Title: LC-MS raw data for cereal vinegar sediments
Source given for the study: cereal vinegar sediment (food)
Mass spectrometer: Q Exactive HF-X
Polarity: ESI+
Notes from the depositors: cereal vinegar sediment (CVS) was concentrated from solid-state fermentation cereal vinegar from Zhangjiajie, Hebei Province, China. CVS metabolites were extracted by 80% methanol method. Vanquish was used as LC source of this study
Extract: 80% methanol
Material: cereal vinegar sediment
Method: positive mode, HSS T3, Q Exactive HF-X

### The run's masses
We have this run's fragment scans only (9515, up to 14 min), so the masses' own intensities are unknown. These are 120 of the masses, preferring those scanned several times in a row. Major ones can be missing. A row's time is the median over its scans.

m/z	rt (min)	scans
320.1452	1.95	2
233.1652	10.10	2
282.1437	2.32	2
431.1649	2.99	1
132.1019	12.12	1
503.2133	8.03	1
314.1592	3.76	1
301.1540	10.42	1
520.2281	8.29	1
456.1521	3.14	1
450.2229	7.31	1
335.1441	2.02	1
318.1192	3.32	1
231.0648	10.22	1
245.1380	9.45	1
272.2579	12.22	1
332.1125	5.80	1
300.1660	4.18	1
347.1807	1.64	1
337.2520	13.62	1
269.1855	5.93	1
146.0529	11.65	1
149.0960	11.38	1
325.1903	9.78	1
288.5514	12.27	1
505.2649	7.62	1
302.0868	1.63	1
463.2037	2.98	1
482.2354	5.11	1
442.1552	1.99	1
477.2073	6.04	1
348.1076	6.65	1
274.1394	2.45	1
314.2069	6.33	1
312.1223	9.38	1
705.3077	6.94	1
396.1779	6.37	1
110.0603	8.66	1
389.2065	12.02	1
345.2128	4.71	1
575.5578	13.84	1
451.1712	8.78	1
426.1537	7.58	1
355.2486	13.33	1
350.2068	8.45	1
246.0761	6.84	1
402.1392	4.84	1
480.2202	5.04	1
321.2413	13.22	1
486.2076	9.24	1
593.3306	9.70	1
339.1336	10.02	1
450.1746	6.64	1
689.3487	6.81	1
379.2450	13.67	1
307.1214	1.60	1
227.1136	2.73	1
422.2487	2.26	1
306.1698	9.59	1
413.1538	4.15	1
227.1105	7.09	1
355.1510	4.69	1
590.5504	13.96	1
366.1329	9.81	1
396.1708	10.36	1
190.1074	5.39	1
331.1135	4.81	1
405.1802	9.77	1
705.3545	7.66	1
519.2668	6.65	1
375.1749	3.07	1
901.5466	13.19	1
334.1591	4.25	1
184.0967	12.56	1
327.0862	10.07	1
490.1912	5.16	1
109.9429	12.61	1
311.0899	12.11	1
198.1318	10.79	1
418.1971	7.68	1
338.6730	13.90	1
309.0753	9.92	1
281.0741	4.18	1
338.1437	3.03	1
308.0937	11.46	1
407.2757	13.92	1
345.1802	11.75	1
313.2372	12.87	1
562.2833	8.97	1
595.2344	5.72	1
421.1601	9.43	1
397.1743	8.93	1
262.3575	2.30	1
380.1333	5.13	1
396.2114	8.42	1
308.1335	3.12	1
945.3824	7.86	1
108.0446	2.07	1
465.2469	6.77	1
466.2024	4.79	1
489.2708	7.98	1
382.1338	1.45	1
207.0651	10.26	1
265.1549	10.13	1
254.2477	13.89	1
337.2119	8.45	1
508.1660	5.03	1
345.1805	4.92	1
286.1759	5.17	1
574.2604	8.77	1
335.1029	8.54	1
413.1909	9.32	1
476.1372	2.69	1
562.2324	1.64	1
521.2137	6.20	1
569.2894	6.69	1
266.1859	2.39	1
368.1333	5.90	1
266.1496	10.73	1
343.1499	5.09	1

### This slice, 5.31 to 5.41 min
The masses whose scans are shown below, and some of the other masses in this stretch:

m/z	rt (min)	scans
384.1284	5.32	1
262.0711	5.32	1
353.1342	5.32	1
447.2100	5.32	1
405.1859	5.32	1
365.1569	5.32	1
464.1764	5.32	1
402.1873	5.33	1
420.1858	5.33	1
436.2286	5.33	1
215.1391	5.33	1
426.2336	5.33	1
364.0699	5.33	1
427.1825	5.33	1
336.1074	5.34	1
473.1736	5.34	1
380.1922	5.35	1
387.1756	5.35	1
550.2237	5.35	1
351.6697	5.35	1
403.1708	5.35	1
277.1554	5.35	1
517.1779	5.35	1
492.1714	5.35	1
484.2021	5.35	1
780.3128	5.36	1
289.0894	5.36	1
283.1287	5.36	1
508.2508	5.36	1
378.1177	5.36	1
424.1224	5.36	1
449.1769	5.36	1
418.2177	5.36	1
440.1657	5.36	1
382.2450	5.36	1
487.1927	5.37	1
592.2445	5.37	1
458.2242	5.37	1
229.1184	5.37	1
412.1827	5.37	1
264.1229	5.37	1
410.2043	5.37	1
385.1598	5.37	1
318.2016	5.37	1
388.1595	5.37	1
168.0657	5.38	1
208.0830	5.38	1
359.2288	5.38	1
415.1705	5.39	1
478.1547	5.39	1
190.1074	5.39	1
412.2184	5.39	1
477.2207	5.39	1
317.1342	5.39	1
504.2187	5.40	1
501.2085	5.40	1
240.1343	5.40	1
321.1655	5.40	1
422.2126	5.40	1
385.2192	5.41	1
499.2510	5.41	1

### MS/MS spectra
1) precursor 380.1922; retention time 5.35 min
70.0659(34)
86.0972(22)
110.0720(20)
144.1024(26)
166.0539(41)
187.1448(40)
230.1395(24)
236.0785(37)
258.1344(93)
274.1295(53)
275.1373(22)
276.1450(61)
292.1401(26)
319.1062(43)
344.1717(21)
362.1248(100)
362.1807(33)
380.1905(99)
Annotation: Low-mass fragments fit 144.1024 C7H14NO2+, 110.0720 C5H8N3+, 86.0972 C5H12N+, 70.0659 C4H8N+. Commonly read as 110.0720 (histidine immonium), 86.0972 (leucine or isoleucine immonium), 70.0659 (proline immonium), though other structures fit.

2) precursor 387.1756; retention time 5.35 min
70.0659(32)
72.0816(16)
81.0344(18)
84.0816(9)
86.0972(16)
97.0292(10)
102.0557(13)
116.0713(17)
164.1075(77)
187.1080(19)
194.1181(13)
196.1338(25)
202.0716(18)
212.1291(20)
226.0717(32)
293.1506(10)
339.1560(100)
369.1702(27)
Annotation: Low-mass fragments fit 164.1075 C10H14NO+, 116.0713 C5H10NO2+, 102.0557 C4H8NO2+, 97.0292 C5H5O2+, 86.0972 C5H12N+, 84.0816 C5H10N+, 81.0344 C5H5O+, 72.0816 C4H10N+, 70.0659 C4H8N+. Commonly read as 86.0972 (leucine or isoleucine immonium), 70.0659 (proline immonium), though other structures fit. Tentative formulas, best first: C17H27N2O8+, score 0.49.

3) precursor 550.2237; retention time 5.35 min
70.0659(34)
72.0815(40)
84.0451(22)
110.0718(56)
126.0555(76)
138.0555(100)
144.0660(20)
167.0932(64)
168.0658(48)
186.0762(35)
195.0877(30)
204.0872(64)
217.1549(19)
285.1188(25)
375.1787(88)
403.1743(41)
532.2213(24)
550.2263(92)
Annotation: Best ion formula, uncertain: C22H36N3O13+. A better scan would help confirm this. Estimated probability 0.73.
Chance of each structure:
  (NAG)(NAM)-A, CC(=O)NC1C(OC2C(CO)OC(O)C(NC(C)=O)C2OC(C)C(=O)NC(C)C(=O)O)OC(CO)C(O)C1O as [M+H-H2O]+ 25%
  (NAG)(anNAM)-A, CC(=O)NC1C(OC2C3COC(O3)C(NC(C)=O)C2OC(C)C(=O)NC(C)C(=O)O)OC(CO)C(O)C1O as [M+H]+ 6%
  not listed 69%
Peaks:
  550.2263 = C22H36N3O13+ (precursor)
  403.1743 = C17H27N2O9+
  375.1787 = C16H27N2O8+
  285.1188 = C10H21O9+
  217.1549 = C10H21N2O3+
  204.0872 = C8H14NO5+
  195.0877 = C7H15O6+
  186.0762 = C8H12NO4+
  168.0658 = C8H10NO3+
  144.0660 = C6H10NO3+
  138.0555 = C7H8NO2+
  126.0555 = C6H8NO2+
  110.0718 = C5H8N3+
  84.0451 = C4H6NO+
  72.0815 = C4H10N+
  70.0659 = C4H8N+

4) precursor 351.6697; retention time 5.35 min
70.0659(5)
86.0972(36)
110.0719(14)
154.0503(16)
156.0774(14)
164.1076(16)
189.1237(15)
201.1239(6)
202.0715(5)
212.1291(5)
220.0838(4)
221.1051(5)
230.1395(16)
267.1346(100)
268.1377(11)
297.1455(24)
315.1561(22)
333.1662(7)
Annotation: Low-mass fragments fit 110.0719 C5H8N3+, 86.0972 C5H12N+. Commonly read as 86.0972 (leucine or isoleucine immonium), though other structures fit.

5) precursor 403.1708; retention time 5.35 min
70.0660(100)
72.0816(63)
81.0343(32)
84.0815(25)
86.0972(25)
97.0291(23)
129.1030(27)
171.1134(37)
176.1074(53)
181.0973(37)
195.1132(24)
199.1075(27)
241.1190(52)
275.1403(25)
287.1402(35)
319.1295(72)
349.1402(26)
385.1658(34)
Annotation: Mass differences fit 3 H2O to 349.1402, C6H10O5 to 241.1190. Tentative formulas, best first: C17H27N2O9+, score 0.59. Under C17H27N2O9+: assigned product ions: 349.1402 C17H21N2O6+, 319.1295 C16H19N2O5+, 287.1402 C16H19N2O3+, 275.1403 C15H19N2O3+, 241.1190 C11H17N2O4+, 195.1132 C10H15N2O2+, 181.0973 C9H13N2O2+, 176.1074 C11H14NO+, 171.1134 C8H15N2O2+, 129.1030 C6H13N2O+, 97.0291 C5H5O2+, 86.0972 C5H12N+, 84.0815 C5H10N+, 81.0343 C5H5O+, 72.0816 C4H10N+, 70.0660 C4H8N+.

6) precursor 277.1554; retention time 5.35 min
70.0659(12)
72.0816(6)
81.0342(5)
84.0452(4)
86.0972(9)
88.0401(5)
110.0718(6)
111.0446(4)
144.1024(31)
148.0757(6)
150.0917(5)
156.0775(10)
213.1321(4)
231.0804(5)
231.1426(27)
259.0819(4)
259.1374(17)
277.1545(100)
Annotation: Low-mass fragments fit 150.0917 C9H12NO+, 144.1024 C7H14NO2+, 111.0446 C6H7O2+, 110.0718 C5H8N3+, 88.0401 C3H6NO2+, 86.0972 C5H12N+, 84.0452 C4H6NO+, 81.0342 C5H5O+, 72.0816 C4H10N+, 70.0659 C4H8N+. Commonly read as 110.0718 (histidine immonium), 86.0972 (leucine or isoleucine immonium), 70.0659 (proline immonium), though other structures fit.

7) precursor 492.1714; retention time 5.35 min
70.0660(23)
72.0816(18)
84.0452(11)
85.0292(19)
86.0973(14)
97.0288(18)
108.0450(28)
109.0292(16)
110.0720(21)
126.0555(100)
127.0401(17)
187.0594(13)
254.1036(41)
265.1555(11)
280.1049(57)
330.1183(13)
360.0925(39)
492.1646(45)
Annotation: Low-mass fragments fit 127.0401 C6H7O3+, 126.0555 C6H8NO2+, 110.0720 C5H8N3+, 109.0292 C6H5O2+, 108.0450 C6H6NO+, 97.0288 C5H5O2+, 86.0973 C5H12N+, 85.0292 C4H5O2+, 84.0452 C4H6NO+, 72.0816 C4H10N+, 70.0660 C4H8N+. Commonly read as 110.0720 (histidine immonium), 70.0660 (proline immonium), though other structures fit. Tentative formulas, best first: C21H26N5O9+, score 0.15.

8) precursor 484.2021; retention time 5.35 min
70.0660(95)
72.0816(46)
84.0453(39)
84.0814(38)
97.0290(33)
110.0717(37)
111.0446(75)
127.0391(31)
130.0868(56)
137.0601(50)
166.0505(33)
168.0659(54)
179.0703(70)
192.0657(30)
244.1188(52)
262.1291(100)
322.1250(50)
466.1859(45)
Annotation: Best ion formula, uncertain: C19H34NO13+. Estimated probability 0.72.
Peaks:
  262.1291 = C11H20NO6+
  244.1188 = C11H18NO5+
  192.0657 = C10H10NO3+
  179.0703 = C10H11O3+
  168.0659 = C8H10NO3+
  166.0505 = C8H8NO3+
  137.0601 = C8H9O2+
  130.0868 = C6H12NO2+
  127.0391 = C6H7O3+
  111.0446 = C6H7O2+
  97.0290 = C5H5O2+
  84.0814 = C5H10N+
  84.0453 = C4H6NO+
  72.0816 = C4H10N+
  70.0660 = C4H8N+

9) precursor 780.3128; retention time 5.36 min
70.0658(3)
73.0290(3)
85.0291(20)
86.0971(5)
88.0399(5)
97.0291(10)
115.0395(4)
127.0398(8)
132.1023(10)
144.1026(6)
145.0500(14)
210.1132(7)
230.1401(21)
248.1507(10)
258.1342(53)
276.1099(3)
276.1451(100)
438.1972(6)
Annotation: C30H54NO22+; most likely C30H53NO22 as [M+H]+. No structure assigned. Estimated probability 0.87.
Peaks:
  276.1451 = C12H22NO6+
  258.1342 = C12H20NO5+
  248.1507 = C11H22NO5+
  230.1401 = C11H20NO4+
  210.1132 = C11H16NO3+
  145.0500 = C6H9O4+
  144.1026 = C7H14NO2+
  132.1023 = C6H14NO2+
  127.0398 = C6H7O3+
  97.0291 = C5H5O2+
  88.0399 = C3H6NO2+
  86.0971 = C5H12N+
  85.0291 = C4H5O2+

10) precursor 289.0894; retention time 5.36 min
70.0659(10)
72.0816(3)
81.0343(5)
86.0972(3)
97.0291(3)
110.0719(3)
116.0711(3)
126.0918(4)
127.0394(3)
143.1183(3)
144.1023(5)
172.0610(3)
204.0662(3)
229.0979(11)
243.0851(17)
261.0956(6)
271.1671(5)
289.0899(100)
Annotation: Mass differences fit CO to 261.0956, CH2O2 to 243.0851. Low-mass fragments fit 127.0394 C6H7O3+, 126.0918 C7H12NO+, 116.0711 C5H10NO2+, 110.0719 C5H8N3+, 97.0291 C5H5O2+, 86.0972 C5H12N+, 81.0343 C5H5O+, 72.0816 C4H10N+, 70.0659 C4H8N+. Commonly read as 110.0719 (histidine immonium), 86.0972 (leucine or isoleucine immonium), 70.0659 (proline immonium), though other structures fit.

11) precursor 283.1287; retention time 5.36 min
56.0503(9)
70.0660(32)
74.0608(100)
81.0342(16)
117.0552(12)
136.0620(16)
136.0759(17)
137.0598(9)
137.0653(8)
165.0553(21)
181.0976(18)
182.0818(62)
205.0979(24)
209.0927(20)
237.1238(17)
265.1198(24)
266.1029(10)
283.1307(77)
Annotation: Tentatively Thr-Tyr, CC(O)C(N)C(=O)NC(Cc1ccc(O)cc1)C(=O)O or a related isomer (C13H18N2O5, [M+H]+). Estimated probability 0.52. Likely class: Carboxylic acids and derivatives.
Chance of each structure for C13H18N2O5 [M+H]+:
  Thr-Tyr, CC(O)C(N)C(=O)NC(Cc1ccc(O)cc1)C(=O)O 37%
  not listed 63%
Peaks:
  283.1307 = C13H19N2O5+ (precursor)
  266.1029 = C13H16NO5+ (loss of NH3)
  265.1198 = C13H17N2O4+ (loss of H2O)
  237.1238 = C12H17N2O3+ (loss of CH2O2)
  209.0927 = C10H13N2O3+ (loss of C3H6O2)
  205.0979 = C11H13N2O2+ (loss of C2H6O3)
  182.0818 = C9H12NO3+
  181.0976 = C9H13N2O2+
  165.0553 = C9H9O3+
  137.0598 = C8H9O2+
  136.0759 = C8H10NO+
  136.0620 = C4H10NO4+
  117.0552 = C5H9O3+
  81.0342 = C5H5O+
  74.0608 = C3H8NO+
  70.0660 = C4H8N+
  56.0503 = C3H6N+

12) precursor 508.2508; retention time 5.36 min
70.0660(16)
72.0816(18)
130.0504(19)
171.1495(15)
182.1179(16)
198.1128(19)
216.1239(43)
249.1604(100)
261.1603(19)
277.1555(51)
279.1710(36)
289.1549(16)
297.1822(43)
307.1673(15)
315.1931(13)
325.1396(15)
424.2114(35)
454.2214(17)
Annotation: Mass differences fit 3 H2O to 454.2214. Low-mass fragments fit 130.0504 C5H8NO3+, 72.0816 C4H10N+, 70.0660 C4H8N+. Commonly read as 70.0660 (proline immonium), though other structures fit.

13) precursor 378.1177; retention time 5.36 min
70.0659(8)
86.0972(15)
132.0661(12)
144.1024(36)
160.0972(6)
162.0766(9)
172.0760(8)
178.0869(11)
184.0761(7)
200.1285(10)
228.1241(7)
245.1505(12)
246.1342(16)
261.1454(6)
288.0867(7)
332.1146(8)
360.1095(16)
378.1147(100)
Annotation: Mass differences fit H2O to 360.1095, CH2O2 to 332.1146. Low-mass fragments fit 160.0972 C7H14NO3+, 144.1024 C7H14NO2+, 132.0661 C5H10NO3+, 86.0972 C5H12N+, 70.0659 C4H8N+. Commonly read as 70.0659 (proline immonium), though other structures fit.

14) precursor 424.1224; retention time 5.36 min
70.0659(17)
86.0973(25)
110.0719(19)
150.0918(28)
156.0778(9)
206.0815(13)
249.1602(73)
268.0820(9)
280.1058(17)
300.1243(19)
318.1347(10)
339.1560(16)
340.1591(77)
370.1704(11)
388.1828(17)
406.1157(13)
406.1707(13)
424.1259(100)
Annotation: Low-mass fragments fit 156.0778 C6H10N3O2+, 150.0918 C9H12NO+, 110.0719 C5H8N3+, 86.0973 C5H12N+, 70.0659 C4H8N+. Commonly read as 110.0719 (histidine immonium), 86.0973 (leucine or isoleucine immonium), 70.0659 (proline immonium), though other structures fit. Tentative formulas, best first: C20H21ClF2N3O3+, score 0.17.

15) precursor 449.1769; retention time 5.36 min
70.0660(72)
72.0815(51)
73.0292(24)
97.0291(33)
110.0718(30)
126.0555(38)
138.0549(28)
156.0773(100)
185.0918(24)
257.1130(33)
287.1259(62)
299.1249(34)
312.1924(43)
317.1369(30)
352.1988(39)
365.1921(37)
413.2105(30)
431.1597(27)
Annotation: Mass differences fit C5H8O4 to 317.1369, C6H10O5 to 287.1259. Low-mass fragments fit 156.0773 C6H10N3O2+, 126.0555 C6H8NO2+, 110.0718 C5H8N3+, 97.0291 C5H5O2+, 73.0292 C3H5O2+, 72.0815 C4H10N+, 70.0660 C4H8N+. Commonly read as 110.0718 (histidine immonium), 70.0660 (proline immonium), though other structures fit.

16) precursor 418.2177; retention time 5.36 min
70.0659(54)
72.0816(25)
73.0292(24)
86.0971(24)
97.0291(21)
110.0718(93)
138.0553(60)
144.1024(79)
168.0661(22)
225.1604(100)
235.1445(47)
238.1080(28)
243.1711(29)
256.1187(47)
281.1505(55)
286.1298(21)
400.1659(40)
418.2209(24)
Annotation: Best ion formula, uncertain: C18H32N3O8+. Estimated probability 0.53.
Peaks:
  418.2209 = C18H32N3O8+ (precursor)
  286.1298 = C13H20NO6+
  281.1505 = C14H21N2O4+
  256.1187 = C12H18NO5+
  243.1711 = C12H23N2O3+
  238.1080 = C12H16NO4+
  235.1445 = C13H19N2O2+
  225.1604 = C12H21N2O2+
  168.0661 = C8H10NO3+
  144.1024 = C7H14NO2+
  138.0553 = C7H8NO2+
  110.0718 = C5H8N3+
  97.0291 = C5H5O2+
  86.0971 = C5H12N+
  73.0292 = C3H5O2+
  72.0816 = C4H10N+
  70.0659 = C4H8N+

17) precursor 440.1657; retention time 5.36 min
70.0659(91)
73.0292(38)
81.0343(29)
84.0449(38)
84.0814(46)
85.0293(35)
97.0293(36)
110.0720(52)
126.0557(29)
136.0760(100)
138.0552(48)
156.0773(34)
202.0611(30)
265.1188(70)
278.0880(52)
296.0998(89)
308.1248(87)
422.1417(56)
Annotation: Mass differences fit C5H8O4 to 308.1248. Tentative formulas, best first: C19H26N3O9+, score 0.67. The first would be C19H25N3O9 as [M+H]+. Under C19H26N3O9+: assigned ions: 308.1248 C14H18N3O5+, 296.0998 C10H18NO9+, 278.0880 C10H16NO8+, 265.1188 C13H17N2O4+, 202.0611 C10H8N3O2+, 156.0773 C6H10N3O2+, 138.0552 C7H8NO2+, 136.0760 C8H10NO+, 126.0557 C6H8NO2+, 110.0720 C5H8N3+, 97.0293 C5H5O2+, 85.0293 C4H5O2+, 84.0814 C5H10N+, 84.0449 C4H6NO+, 81.0343 C5H5O+, 73.0292 C3H5O2+, 70.0659 C4H8N+.

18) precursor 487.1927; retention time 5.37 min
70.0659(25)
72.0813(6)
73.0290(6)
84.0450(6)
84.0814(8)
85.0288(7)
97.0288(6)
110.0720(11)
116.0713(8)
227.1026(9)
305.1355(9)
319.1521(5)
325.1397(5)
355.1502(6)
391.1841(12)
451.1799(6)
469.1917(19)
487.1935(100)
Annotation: Low-mass fragments fit 116.0713 C5H10NO2+, 110.0720 C5H8N3+, 97.0288 C5H5O2+, 85.0288 C4H5O2+, 84.0814 C5H10N+, 84.0450 C4H6NO+, 73.0290 C3H5O2+, 72.0813 C4H10N+, 70.0659 C4H8N+. Commonly read as 110.0720 (histidine immonium), 84.0814 (lysine or pipecolate immonium), 84.0450 (glutamate or glutamine fragment), though other structures fit.

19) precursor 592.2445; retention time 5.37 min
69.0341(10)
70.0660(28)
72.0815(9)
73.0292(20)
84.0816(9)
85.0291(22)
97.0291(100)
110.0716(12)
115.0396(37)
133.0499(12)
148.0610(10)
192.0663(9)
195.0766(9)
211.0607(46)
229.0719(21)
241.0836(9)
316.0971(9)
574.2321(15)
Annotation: Low-mass fragments fit 115.0396 C5H7O3+, 110.0716 C5H8N3+, 97.0291 C5H5O2+, 85.0291 C4H5O2+, 84.0816 C5H10N+, 73.0292 C3H5O2+, 72.0815 C4H10N+, 70.0660 C4H8N+, 69.0341 C4H5O+. Commonly read as 70.0660 (proline immonium), though other structures fit. Tentative formulas, best first: C23H38N5O13+, score 0.14; C35H34N3O6+, score 0.08.

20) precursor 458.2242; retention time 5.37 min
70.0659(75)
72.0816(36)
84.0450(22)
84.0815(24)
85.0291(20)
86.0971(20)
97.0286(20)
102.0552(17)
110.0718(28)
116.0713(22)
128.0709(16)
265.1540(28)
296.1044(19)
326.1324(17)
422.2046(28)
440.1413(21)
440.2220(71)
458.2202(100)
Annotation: Mass differences fit 2 H2O to 422.2046. Low-mass fragments fit 128.0709 C6H10NO2+, 116.0713 C5H10NO2+, 110.0718 C5H8N3+, 102.0552 C4H8NO2+, 97.0286 C5H5O2+, 86.0971 C5H12N+, 85.0291 C4H5O2+, 84.0815 C5H10N+, 84.0450 C4H6NO+, 72.0816 C4H10N+, 70.0659 C4H8N+. Commonly read as 110.0718 (histidine immonium), 86.0971 (leucine or isoleucine immonium), 84.0815 (lysine or pipecolate immonium), though other structures fit.

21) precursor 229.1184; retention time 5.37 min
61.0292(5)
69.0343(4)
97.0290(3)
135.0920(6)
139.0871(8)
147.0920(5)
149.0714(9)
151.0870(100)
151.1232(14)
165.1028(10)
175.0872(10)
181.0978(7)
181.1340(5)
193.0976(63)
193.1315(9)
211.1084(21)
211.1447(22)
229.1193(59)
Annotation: The ion is C10H17N2O4+. Estimated probability 1.00. Likely class: Diazines.
Peaks:
  229.1193 = C10H17N2O4+ (precursor)
  211.1084 = C10H15N2O3+ (loss of H2O)
  193.0976 = C10H13N2O2+ (loss of 2 H2O)
  181.0978 = C9H13N2O2+ (loss of CH4O2)
  175.0872 = C10H11N2O+ (loss of 3 H2O)
  165.1028 = C9H13N2O+ (loss of CH2O2 + H2O)
  151.1232 = C9H15N2+ (loss of CH2O4)
  151.0870 = C8H11N2O+ (loss of C2H6O3)
  149.0714 = C8H9N2O+
  147.0920 = C9H11N2+
  139.0871 = C7H11N2O+ (loss of C3H6O3)
  135.0920 = C8H11N2+ (loss of C2H6O4)
  61.0292 = C2H5O2+

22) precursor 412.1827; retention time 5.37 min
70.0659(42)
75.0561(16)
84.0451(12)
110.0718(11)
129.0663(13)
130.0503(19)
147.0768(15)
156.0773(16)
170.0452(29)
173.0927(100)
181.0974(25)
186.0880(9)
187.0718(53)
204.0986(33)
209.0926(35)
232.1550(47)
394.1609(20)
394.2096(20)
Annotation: Low-mass fragments fit 173.0927 C7H13N2O3+, 156.0773 C6H10N3O2+, 147.0768 C5H11N2O3+, 130.0503 C5H8NO3+, 129.0663 C5H9N2O2+, 110.0718 C5H8N3+, 84.0451 C4H6NO+, 75.0561 C2H7N2O+, 70.0659 C4H8N+. Commonly read as 70.0659 (proline immonium), though other structures fit. Tentative formulas, best first: C17H26N5O7+, score 0.12.

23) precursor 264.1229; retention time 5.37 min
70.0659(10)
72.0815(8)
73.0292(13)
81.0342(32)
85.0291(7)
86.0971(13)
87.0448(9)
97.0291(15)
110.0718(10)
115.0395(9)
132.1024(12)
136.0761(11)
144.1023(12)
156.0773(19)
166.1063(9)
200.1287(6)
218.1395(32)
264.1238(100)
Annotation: C14H18NO4+; most likely C14H17NO4 as [M+H]+. No structure assigned. Estimated probability 0.83.
Peaks:
  264.1238 = C14H18NO4+ (precursor)
  144.1023 = C7H14NO2+
  136.0761 = C8H10NO+
  132.1024 = C6H14NO2+
  115.0395 = C5H7O3+
  97.0291 = C5H5O2+
  87.0448 = C4H7O2+
  86.0971 = C5H12N+
  85.0291 = C4H5O2+
  81.0342 = C5H5O+
  73.0292 = C3H5O2+
  72.0815 = C4H10N+
  70.0659 = C4H8N+

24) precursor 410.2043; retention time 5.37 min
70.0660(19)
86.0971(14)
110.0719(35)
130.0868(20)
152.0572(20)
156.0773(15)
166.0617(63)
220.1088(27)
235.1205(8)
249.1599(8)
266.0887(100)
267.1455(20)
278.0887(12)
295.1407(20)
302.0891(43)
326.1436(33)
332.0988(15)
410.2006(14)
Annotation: Low-mass fragments fit 156.0773 C6H10N3O2+, 130.0868 C6H12NO2+, 110.0719 C5H8N3+, 86.0971 C5H12N+, 70.0660 C4H8N+. Commonly read as 110.0719 (histidine immonium), 70.0660 (proline immonium), though other structures fit.

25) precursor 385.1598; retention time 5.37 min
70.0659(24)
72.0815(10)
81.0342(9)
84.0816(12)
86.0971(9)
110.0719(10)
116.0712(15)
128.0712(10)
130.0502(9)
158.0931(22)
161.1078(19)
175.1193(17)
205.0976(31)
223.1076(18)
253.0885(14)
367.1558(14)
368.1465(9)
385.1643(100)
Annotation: Best ion formula, uncertain: C17H25N2O8+. Another ion of the same compound would help confirm this. Estimated probability 0.57.
Peaks:
  385.1643 = C17H25N2O8+ (precursor)
  205.0976 = C11H13N2O2+
  161.1078 = C10H13N2+
  130.0502 = C5H8NO3+
  128.0712 = C6H10NO2+
  116.0712 = C5H10NO2+
  86.0971 = C5H12N+
  84.0816 = C5H10N+
  81.0342 = C5H5O+
  72.0815 = C4H10N+
  70.0659 = C4H8N+

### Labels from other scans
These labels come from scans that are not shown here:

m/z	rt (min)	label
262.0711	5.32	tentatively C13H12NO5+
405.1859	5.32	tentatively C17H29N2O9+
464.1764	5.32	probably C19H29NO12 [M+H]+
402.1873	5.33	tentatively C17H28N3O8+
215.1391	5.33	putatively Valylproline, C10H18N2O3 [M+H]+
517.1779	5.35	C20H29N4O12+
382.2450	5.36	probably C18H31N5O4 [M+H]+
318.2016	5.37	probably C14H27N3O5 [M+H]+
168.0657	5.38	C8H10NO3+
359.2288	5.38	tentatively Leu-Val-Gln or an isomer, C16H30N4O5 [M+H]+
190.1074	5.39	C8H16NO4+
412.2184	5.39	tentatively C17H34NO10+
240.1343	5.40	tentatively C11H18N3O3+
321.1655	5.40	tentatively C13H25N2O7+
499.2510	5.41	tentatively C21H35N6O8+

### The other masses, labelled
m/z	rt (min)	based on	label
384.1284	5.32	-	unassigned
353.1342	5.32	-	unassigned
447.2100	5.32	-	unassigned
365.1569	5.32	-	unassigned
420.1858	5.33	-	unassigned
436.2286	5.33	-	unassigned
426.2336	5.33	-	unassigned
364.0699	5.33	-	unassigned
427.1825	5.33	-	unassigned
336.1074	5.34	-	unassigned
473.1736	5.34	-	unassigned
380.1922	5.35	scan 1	unassigned
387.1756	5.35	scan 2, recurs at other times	unassigned (perhaps background, or a peak's tail)
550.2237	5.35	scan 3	tentatively C22H36N3O13+
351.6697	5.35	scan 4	unassigned
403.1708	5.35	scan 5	unassigned
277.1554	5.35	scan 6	unassigned
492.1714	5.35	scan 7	unassigned
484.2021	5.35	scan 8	tentatively C19H34NO13+
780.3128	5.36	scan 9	probably C30H53NO22 [M+H]+
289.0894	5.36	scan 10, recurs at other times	unassigned (perhaps background, or a peak's tail)
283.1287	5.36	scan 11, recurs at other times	tentatively Thr-Tyr or an isomer, C13H18N2O5 [M+H]+ (perhaps background, or a peak's tail)
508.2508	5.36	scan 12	unassigned
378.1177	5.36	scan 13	unassigned
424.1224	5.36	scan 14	unassigned
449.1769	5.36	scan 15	unassigned
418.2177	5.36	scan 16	tentatively C18H32N3O8+
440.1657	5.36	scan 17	unassigned
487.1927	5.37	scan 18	unassigned
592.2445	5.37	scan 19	unassigned
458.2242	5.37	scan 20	unassigned
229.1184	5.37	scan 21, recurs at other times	C10H17N2O4+ (perhaps background, or a peak's tail)
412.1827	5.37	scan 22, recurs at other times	unassigned (perhaps background, or a peak's tail)
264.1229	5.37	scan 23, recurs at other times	probably C14H17NO4 [M+H]+ (perhaps background, or a peak's tail)
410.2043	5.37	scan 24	unassigned
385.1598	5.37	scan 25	tentatively C17H25N2O8+
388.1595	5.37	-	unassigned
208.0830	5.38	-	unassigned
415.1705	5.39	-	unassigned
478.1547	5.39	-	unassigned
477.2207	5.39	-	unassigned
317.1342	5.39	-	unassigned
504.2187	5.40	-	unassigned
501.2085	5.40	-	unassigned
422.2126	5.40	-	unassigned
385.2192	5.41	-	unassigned